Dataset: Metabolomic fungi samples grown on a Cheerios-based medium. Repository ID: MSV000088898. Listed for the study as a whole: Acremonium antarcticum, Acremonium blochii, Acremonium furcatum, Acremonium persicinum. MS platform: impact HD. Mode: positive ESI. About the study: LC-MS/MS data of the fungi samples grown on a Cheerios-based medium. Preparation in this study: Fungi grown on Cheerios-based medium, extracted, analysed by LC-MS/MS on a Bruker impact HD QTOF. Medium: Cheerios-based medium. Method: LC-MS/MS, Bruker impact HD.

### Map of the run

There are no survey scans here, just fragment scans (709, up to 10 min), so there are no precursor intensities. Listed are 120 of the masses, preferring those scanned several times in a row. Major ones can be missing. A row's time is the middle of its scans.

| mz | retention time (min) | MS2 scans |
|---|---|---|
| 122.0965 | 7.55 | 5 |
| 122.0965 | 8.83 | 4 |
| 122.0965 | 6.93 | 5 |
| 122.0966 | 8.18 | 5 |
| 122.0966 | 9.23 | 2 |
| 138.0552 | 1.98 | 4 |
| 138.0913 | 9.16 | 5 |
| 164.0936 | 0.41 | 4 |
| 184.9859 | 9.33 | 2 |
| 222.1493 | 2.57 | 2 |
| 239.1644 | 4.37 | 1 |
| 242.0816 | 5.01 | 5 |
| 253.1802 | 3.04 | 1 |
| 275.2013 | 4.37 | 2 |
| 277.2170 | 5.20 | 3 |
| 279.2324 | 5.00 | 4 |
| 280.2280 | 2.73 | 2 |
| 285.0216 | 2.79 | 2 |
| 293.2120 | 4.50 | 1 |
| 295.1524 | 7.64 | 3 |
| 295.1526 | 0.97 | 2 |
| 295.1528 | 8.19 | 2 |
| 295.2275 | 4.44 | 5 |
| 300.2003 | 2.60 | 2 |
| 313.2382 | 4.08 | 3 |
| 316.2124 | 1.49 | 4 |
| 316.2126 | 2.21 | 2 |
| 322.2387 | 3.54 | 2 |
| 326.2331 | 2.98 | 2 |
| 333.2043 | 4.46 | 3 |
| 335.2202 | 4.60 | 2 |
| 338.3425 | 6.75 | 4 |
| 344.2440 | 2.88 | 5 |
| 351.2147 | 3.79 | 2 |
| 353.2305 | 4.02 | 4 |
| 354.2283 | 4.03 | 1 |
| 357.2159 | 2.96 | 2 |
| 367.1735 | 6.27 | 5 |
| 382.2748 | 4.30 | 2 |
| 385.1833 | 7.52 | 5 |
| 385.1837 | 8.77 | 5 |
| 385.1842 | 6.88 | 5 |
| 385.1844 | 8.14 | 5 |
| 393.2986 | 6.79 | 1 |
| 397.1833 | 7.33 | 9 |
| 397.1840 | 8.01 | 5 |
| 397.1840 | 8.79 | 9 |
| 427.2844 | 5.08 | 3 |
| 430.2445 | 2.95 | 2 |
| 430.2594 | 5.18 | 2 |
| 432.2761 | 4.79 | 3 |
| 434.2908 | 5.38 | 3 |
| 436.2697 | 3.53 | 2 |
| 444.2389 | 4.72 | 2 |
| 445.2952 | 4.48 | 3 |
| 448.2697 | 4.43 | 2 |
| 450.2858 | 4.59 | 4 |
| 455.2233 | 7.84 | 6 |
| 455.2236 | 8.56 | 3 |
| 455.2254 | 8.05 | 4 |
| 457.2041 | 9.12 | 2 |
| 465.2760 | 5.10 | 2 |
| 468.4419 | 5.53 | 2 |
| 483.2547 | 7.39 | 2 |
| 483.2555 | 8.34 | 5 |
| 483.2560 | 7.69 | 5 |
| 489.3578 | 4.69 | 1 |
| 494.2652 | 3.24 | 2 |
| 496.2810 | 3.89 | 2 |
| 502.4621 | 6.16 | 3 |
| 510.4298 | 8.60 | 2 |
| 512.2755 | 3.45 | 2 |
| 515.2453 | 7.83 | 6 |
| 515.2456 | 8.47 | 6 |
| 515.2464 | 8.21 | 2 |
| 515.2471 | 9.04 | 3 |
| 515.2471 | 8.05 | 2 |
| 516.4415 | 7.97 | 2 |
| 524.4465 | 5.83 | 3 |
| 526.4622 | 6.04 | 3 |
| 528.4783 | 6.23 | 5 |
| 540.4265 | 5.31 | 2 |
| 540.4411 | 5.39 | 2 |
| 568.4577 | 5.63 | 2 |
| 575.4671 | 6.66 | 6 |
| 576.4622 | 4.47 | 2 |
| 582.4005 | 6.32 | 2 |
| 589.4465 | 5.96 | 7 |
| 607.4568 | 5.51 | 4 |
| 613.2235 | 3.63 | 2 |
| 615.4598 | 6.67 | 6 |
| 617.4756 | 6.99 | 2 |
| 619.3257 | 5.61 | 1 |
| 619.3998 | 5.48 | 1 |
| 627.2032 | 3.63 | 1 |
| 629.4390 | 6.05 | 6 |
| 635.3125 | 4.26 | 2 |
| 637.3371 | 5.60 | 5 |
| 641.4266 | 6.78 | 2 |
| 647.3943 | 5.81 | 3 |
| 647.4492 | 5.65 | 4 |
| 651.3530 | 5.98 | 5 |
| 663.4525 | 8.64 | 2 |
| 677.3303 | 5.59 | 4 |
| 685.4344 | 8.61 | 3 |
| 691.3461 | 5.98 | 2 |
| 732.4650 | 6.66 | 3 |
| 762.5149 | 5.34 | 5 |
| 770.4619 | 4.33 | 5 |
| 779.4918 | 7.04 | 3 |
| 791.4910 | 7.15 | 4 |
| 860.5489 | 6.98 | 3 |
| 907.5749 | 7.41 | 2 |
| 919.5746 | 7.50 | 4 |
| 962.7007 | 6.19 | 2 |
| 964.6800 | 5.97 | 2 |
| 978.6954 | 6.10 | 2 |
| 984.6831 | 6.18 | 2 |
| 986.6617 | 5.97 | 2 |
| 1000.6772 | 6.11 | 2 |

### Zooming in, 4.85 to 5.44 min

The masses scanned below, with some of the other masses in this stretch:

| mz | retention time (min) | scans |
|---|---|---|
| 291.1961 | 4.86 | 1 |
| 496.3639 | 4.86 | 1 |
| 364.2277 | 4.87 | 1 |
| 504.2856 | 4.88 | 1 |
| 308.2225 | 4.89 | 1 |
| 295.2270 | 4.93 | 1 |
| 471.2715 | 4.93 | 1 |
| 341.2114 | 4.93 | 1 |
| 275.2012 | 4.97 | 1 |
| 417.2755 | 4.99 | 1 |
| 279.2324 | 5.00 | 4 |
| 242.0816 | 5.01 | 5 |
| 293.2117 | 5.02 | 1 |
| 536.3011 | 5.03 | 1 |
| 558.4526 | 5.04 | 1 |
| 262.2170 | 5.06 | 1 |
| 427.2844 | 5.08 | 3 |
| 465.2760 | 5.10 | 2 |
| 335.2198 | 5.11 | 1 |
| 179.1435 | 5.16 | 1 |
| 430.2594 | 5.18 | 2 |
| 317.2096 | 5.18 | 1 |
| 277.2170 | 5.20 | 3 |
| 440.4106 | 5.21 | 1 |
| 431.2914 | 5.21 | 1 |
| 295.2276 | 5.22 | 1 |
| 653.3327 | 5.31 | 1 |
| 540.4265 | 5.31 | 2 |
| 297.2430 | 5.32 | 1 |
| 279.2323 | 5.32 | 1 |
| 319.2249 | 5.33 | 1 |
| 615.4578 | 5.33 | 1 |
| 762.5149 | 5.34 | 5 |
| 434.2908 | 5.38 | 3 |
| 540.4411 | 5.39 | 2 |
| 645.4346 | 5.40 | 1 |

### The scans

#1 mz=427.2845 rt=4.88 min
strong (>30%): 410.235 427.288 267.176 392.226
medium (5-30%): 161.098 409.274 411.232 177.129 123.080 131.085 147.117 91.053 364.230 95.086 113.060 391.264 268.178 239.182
Neutral losses: H2O to 409.274, 2 H2O to 391.264. Low-mass fragments fit 147.117 C11H15+, 131.085 C10H11+.

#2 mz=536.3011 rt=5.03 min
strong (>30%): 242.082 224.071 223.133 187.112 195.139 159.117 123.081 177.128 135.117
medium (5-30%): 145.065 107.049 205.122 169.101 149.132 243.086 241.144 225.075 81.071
Ranked ion formulas (unconfirmed): C32H42NO6+ 0.74. Under C32H42NO6+: fragments: 242.082 C14H12NO3+, 241.144 C13H21O4+, 224.071 C14H10NO2+, 223.133 C13H19O3+, 205.122 C13H17O2+, 195.139 C12H19O2+, 187.112 C13H15O+, 177.128 C12H17O+, 169.101 C13H13+, 159.117 C12H15+, 149.132 C11H17+, 145.065 C10H9O+, 135.117 C10H15+, 107.049 C7H7O+, 81.071 C6H9+.

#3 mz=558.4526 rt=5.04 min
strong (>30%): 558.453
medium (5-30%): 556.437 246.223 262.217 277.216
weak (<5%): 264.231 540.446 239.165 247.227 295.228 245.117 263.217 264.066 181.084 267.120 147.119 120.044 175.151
Ion formula probably C35H60NO4+.

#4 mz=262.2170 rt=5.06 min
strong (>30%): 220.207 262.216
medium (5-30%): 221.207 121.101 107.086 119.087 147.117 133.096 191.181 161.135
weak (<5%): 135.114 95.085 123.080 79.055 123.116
Ion formula probably C17H28NO+. Estimated probability 0.78.
Annotated peaks:
- 95.085 C7H11+
- 107.086 C8H11+
- 121.101 C9H13+
- 147.117 C11H15+
- 220.207 C15H26N+ loss of C2H2O
- 262.216 C17H28NO+ precursor

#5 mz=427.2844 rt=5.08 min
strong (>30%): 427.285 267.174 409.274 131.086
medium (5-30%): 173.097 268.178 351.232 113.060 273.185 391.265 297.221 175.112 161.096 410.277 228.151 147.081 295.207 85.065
Ion formula C27H39O4+; adduct and structure open. Estimated probability 0.99. Class: Steroids and steroid derivatives.
Annotated peaks:
- 85.065 C5H9O+
- 113.060 C6H9O2+
- 131.086 C10H11+
- 147.081 C10H11O+
- 161.096 C11H13O+
- 173.097 C12H13O+
- 175.112 C12H15O+
- 228.151 C16H20O+•
- 267.174 C19H23O+
- 273.185 C18H25O2+
- 295.207 C21H27O+
- 297.221 C21H29O+
- 351.232 C24H31O2+ loss of C3H8O2
- 391.265 C27H35O2+ loss of 2 H2O
- 409.274 C27H37O3+ loss of H2O
- 427.285 C27H39O4+ precursor

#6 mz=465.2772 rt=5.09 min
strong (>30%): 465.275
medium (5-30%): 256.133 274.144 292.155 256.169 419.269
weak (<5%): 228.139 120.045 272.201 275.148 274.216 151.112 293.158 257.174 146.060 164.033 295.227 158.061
Low-mass fragments fit 151.112 C10H15O+.

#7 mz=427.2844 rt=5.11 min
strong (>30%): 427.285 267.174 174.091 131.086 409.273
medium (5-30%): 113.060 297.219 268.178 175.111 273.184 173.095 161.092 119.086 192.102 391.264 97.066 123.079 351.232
Ion formula probably C27H39O4+.

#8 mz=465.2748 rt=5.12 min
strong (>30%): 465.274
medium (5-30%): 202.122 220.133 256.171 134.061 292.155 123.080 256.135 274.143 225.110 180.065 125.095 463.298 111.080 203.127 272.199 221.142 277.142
Not annotated.

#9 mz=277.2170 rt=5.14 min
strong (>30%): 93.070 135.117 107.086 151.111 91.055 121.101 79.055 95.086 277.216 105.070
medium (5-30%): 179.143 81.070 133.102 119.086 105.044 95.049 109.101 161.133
Ion formula C18H29O2+; adduct and structure open. Estimated probability 1.00.
Annotated peaks:
- 79.055 C6H7+
- 81.070 C6H9+
- 91.055 C7H7+
- 93.070 C7H9+
- 95.049 C6H7O+
- 95.086 C7H11+
- 105.070 C8H9+
- 107.086 C8H11+
- 109.101 C8H13+
- 119.086 C9H11+
- 121.101 C9H13+
- 133.102 C10H13+
- 135.117 C10H15+
- 151.111 C10H15O+
- 161.133 C12H17+
- 179.143 C12H19O+ loss of C6H10O
- 277.216 C18H29O2+ precursor

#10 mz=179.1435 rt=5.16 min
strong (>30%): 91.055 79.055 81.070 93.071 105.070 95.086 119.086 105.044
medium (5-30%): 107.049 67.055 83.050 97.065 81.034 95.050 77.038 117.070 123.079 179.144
Ion formula C12H19O+; adduct and structure open. Estimated probability 1.00.
Annotated peaks:
- 67.055 C5H7+
- 77.038 C6H5+
- 79.055 C6H7+
- 81.034 C5H5O+ loss of C7H14
- 81.070 C6H9+ loss of C6H10O
- 83.050 C5H7O+ loss of C7H12
- 91.055 C7H7+ loss of C5H12O
- 95.050 C6H7O+ loss of C6H12
- 95.086 C7H11+ loss of C5H8O
- 97.065 C6H9O+ loss of C6H10
- 105.070 C8H9+ loss of C4H10O
- 107.049 C7H7O+ loss of C5H12
- 117.070 C9H9+
- 119.086 C9H11+ loss of C3H8O
- 179.144 C12H19O+ precursor

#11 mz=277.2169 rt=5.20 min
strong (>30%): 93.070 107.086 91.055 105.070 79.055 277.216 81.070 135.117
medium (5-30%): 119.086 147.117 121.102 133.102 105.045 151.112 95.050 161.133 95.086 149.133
Ion formula C18H29O2+; adduct and structure open. Estimated probability 1.00.
Annotated peaks:
- 79.055 C6H7+
- 81.070 C6H9+
- 91.055 C7H7+
- 93.070 C7H9+
- 95.050 C6H7O+
- 95.086 C7H11+
- 105.070 C8H9+
- 107.086 C8H11+
- 119.086 C9H11+
- 121.102 C9H13+
- 133.102 C10H13+
- 135.117 C10H15+
- 147.117 C11H15+
- 149.133 C11H17+
- 151.112 C10H15O+
- 161.133 C12H17+
- 277.216 C18H29O2+ precursor

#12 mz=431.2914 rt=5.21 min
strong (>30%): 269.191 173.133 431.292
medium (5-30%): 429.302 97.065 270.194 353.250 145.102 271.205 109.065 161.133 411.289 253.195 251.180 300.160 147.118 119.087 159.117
Ion formula probably C25H39N2O4+. Estimated probability 0.55.
Annotated peaks:
- 97.065 C6H9O+
- 109.065 C7H9O+
- 145.102 C11H13+
- 147.118 C11H15+
- 159.117 C12H15+
- 161.133 C12H17+
- 173.133 C13H17+
- 251.180 C19H23+
- 253.195 C19H25+
- 269.191 C19H25O+
- 271.205 C19H27O+
- 300.160 C18H22NO3+
- 431.292 C25H39N2O4+ precursor

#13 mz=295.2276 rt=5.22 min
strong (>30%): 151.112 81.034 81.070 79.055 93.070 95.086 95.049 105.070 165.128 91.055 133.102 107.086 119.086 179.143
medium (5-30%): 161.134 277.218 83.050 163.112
A weak lead: FA 18:3;O, C18H30O3, [M+H]+. Estimated probability 0.70.
Annotated peaks:
- 79.055 C6H7+
- 81.034 C5H5O+
- 81.070 C6H9+
- 83.050 C5H7O+
- 91.055 C7H7+
- 93.070 C7H9+
- 95.049 C6H7O+
- 95.086 C7H11+
- 105.070 C8H9+
- 107.086 C8H11+
- 119.086 C9H11+
- 133.102 C10H13+
- 151.112 C10H15O+
- 163.112 C11H15O+
- 165.128 C11H17O+
- 179.143 C12H19O+
- 277.218 C18H29O2+ loss of H2O

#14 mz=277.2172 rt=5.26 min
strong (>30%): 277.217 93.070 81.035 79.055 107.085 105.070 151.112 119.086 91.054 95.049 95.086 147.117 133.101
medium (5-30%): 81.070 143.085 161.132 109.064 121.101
Appears at about the same time as scan 13, and together they fit one molecule, C18H30O3, as [M+H]+ there and [M+H-H2O]+ here. That would make the ion C18H29O2+.
Annotated peaks:
- 79.055 C6H7+
- 81.035 C5H5O+
- 81.070 C6H9+
- 91.054 C7H7+
- 93.070 C7H9+
- 95.049 C6H7O+
- 95.086 C7H11+
- 105.070 C8H9+
- 107.085 C8H11+
- 109.064 C7H9O+
- 119.086 C9H11+
- 121.101 C9H13+
- 133.101 C10H13+
- 147.117 C11H15+
- 151.112 C10H15O+
- 161.132 C12H17+
- 277.217 C18H29O2+ precursor

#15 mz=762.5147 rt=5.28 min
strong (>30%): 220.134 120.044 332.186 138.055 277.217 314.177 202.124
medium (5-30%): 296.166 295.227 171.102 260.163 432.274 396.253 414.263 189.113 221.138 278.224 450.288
Low-mass fragments fit 171.102 C9H15O3+, 138.055 C7H8NO2+.

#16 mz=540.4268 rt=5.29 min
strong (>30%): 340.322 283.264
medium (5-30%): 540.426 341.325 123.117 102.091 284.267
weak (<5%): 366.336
Ion C31H58NO6+, likely [M+H]+ of C31H57NO6; structure open. Estimated probability 0.81. Class: Fatty Acyls.
Annotated peaks:
- 102.091 C5H12NO+
- 123.117 C9H15+
- 283.264 C18H35O2+
- 340.322 C21H42NO2+
- 366.336 C23H44NO2+
- 540.426 C31H58NO6+ precursor
Candidates for C31H57NO6 [M+H]+, with the chance of each:
- CCCCCCCCCCCCCCCC(=O)OCCN1C(C)(C)CC(OC(=O)CCC(=O)O)CC1(C)C (in silico): 0.23
- not listed: 0.77

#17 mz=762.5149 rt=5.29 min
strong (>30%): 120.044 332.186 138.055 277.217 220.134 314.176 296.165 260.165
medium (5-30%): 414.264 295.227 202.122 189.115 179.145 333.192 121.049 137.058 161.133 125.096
Low-mass fragments fit 161.133 C12H17+, 138.055 C7H8NO2+, 125.096 C8H13O+.

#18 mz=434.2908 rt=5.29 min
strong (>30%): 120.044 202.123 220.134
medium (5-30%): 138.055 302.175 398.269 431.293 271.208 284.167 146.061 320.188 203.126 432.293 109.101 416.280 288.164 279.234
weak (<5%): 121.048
Ion formula C25H40NO5+; adduct and structure open. Estimated probability 0.96.
Annotated peaks:
- 109.101 C8H13+
- 120.044 C7H6NO+
- 138.055 C7H8NO2+
- 146.061 C9H8NO+
- 202.123 C13H16NO+
- 220.134 C13H18NO2+
- 279.234 C18H31O2+
- 302.175 C18H24NO3+
- 398.269 C25H36NO3+ loss of 2 H2O
- 416.280 C25H38NO4+ loss of H2O

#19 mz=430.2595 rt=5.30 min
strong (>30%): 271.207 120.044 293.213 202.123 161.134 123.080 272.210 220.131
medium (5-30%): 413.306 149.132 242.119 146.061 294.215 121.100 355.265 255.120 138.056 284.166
Ion formula probably C25H36NO5+. Estimated probability 0.78.
Annotated peaks:
- 120.044 C7H6NO+
- 138.056 C7H8NO2+
- 202.123 C13H16NO+
- 242.119 C15H16NO2+
- 271.207 C19H27O+
- 284.166 C18H22NO2+
- 293.213 C18H29O3+
- 355.265 C24H35O2+ loss of CHNO3

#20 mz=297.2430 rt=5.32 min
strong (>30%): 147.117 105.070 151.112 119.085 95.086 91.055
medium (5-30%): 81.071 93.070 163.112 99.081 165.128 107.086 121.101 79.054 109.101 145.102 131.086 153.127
Ion C18H33O3+, likely [M+H]+ of C18H32O3; structure open. Estimated probability 0.70.
Annotated peaks:
- 79.054 C6H7+
- 81.071 C6H9+
- 91.055 C7H7+
- 93.070 C7H9+
- 95.086 C7H11+
- 99.081 C6H11O+
- 105.070 C8H9+
- 107.086 C8H11+
- 109.101 C8H13+
- 119.085 C9H11+
- 121.101 C9H13+
- 131.086 C10H11+
- 145.102 C11H13+
- 147.117 C11H15+
- 151.112 C10H15O+
- 153.127 C10H17O+
- 163.112 C11H15O+
- 165.128 C11H17O+

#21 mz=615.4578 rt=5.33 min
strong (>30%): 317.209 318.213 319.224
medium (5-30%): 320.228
Ion formula C36H64NaO6+; adduct and structure open. Estimated probability 0.90.
Annotated peaks:
- 317.209 C18H30NaO3+
- 319.224 C18H32NaO3+

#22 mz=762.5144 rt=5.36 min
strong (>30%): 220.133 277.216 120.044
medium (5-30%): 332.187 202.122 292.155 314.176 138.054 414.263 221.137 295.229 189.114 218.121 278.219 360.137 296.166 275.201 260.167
Unknown.

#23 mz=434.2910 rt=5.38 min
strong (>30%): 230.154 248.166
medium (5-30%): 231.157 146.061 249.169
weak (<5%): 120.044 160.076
Ion formula probably C25H40NO5+. Estimated probability 0.59.
Annotated peaks:
- 120.044 C7H6NO+
- 146.061 C9H8NO+
- 160.076 C10H10NO+
- 230.154 C15H20NO+
- 248.166 C15H22NO2+

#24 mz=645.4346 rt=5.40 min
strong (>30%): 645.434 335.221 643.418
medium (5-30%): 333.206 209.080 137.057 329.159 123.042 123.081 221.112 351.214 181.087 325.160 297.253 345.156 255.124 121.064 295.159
Ion formula probably C36H62NaO8+. Estimated probability 0.84.
Annotated peaks:
- 137.057 C6H10NaO2+
- 181.087 C10H13O3+
- 209.080 C11H13O4+
- 255.124 C13H19O5+
- 345.156 C16H25O8+
- 351.214 C18H32NaO5+
- 645.434 C36H62NaO8+ precursor

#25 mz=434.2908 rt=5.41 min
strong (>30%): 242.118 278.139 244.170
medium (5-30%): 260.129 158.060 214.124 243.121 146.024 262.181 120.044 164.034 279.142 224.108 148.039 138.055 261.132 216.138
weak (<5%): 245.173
Ion formula probably C25H40NO5+. A better scan would help confirm this. Estimated probability 0.90.
Annotated peaks:
- 120.044 C7H6NO+
- 138.055 C7H8NO2+
- 148.039 C8H6NO2+
- 158.060 C10H8NO+
- 164.034 C8H6NO3+
- 214.124 C14H16NO+
- 216.138 C14H18NO+
- 224.108 C15H14NO+
- 244.170 C16H22NO+
- 260.129 C15H18NO3+
- 262.181 C16H24NO2+
- 278.139 C15H20NO4+

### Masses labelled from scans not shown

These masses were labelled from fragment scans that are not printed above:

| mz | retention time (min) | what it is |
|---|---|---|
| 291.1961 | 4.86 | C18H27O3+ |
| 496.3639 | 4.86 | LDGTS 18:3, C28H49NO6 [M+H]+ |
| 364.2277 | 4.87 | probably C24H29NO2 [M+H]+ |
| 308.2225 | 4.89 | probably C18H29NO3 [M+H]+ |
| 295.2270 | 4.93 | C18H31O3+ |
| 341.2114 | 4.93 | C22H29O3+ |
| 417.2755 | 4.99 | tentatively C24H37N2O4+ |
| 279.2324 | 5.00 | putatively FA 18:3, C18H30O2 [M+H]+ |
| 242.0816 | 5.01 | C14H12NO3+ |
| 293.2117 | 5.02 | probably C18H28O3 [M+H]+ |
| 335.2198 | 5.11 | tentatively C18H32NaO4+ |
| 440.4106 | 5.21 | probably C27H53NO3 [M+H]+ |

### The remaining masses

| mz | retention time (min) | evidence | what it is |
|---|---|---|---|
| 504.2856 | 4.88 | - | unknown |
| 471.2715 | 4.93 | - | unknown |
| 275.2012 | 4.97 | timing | probably [M+H-H2O]+ of the molecule that gives 293.2117 (C18H28O3) |
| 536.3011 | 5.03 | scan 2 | unknown |
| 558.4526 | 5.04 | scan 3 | tentatively C35H60NO4+ |
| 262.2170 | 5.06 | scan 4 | tentatively C17H28NO+ |
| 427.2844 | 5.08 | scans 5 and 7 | C27H39O4+ |
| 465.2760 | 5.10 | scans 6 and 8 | unknown |
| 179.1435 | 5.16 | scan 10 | C12H19O+ |
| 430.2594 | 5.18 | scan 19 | tentatively C25H36NO5+ |
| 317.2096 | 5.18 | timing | probably [M+Na]+ of the molecule that gives 295.2276 (tentatively FA 18:3;O) |
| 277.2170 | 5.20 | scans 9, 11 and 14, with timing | probably [M+H-H2O]+ of the molecule that gives 295.2276 (tentatively FA 18:3;O) |
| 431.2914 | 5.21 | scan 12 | tentatively C25H39N2O4+ |
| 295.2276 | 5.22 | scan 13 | tentatively FA 18:3;O, C18H30O3 [M+H]+ |
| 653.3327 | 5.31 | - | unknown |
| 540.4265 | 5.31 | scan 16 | probably C31H57NO6 [M+H]+ |
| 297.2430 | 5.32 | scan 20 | probably C18H32O3 [M+H]+ |
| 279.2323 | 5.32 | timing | probably [M+H-H2O]+ of the molecule that gives 297.2430 (C18H32O3) |
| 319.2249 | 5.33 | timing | probably [M+Na]+ of the molecule that gives 297.2430 (C18H32O3) |
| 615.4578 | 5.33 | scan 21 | C36H64NaO6+ |
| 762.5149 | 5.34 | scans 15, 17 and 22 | unknown |
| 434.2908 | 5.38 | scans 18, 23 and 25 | C25H40NO5+ |
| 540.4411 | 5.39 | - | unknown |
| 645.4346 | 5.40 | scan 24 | tentatively C36H62NaO8+ |

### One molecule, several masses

- At 5.02 min, 2 masses probably come from one molecule, C18H28O3: 293.2117 [M+H]+ and 275.2012 [M+H-H2O]+.
- At 5.22 min, 3 masses probably come from one molecule, tentatively FA 18:3;O (C18H30O3): 295.2276 [M+H]+, 317.2096 [M+Na]+ and 277.2170 [M+H-H2O]+.
- At 5.32 min, 3 masses probably come from one molecule, C18H32O3: 297.2430 [M+H]+, 319.2249 [M+Na]+ and 279.2323 [M+H-H2O]+.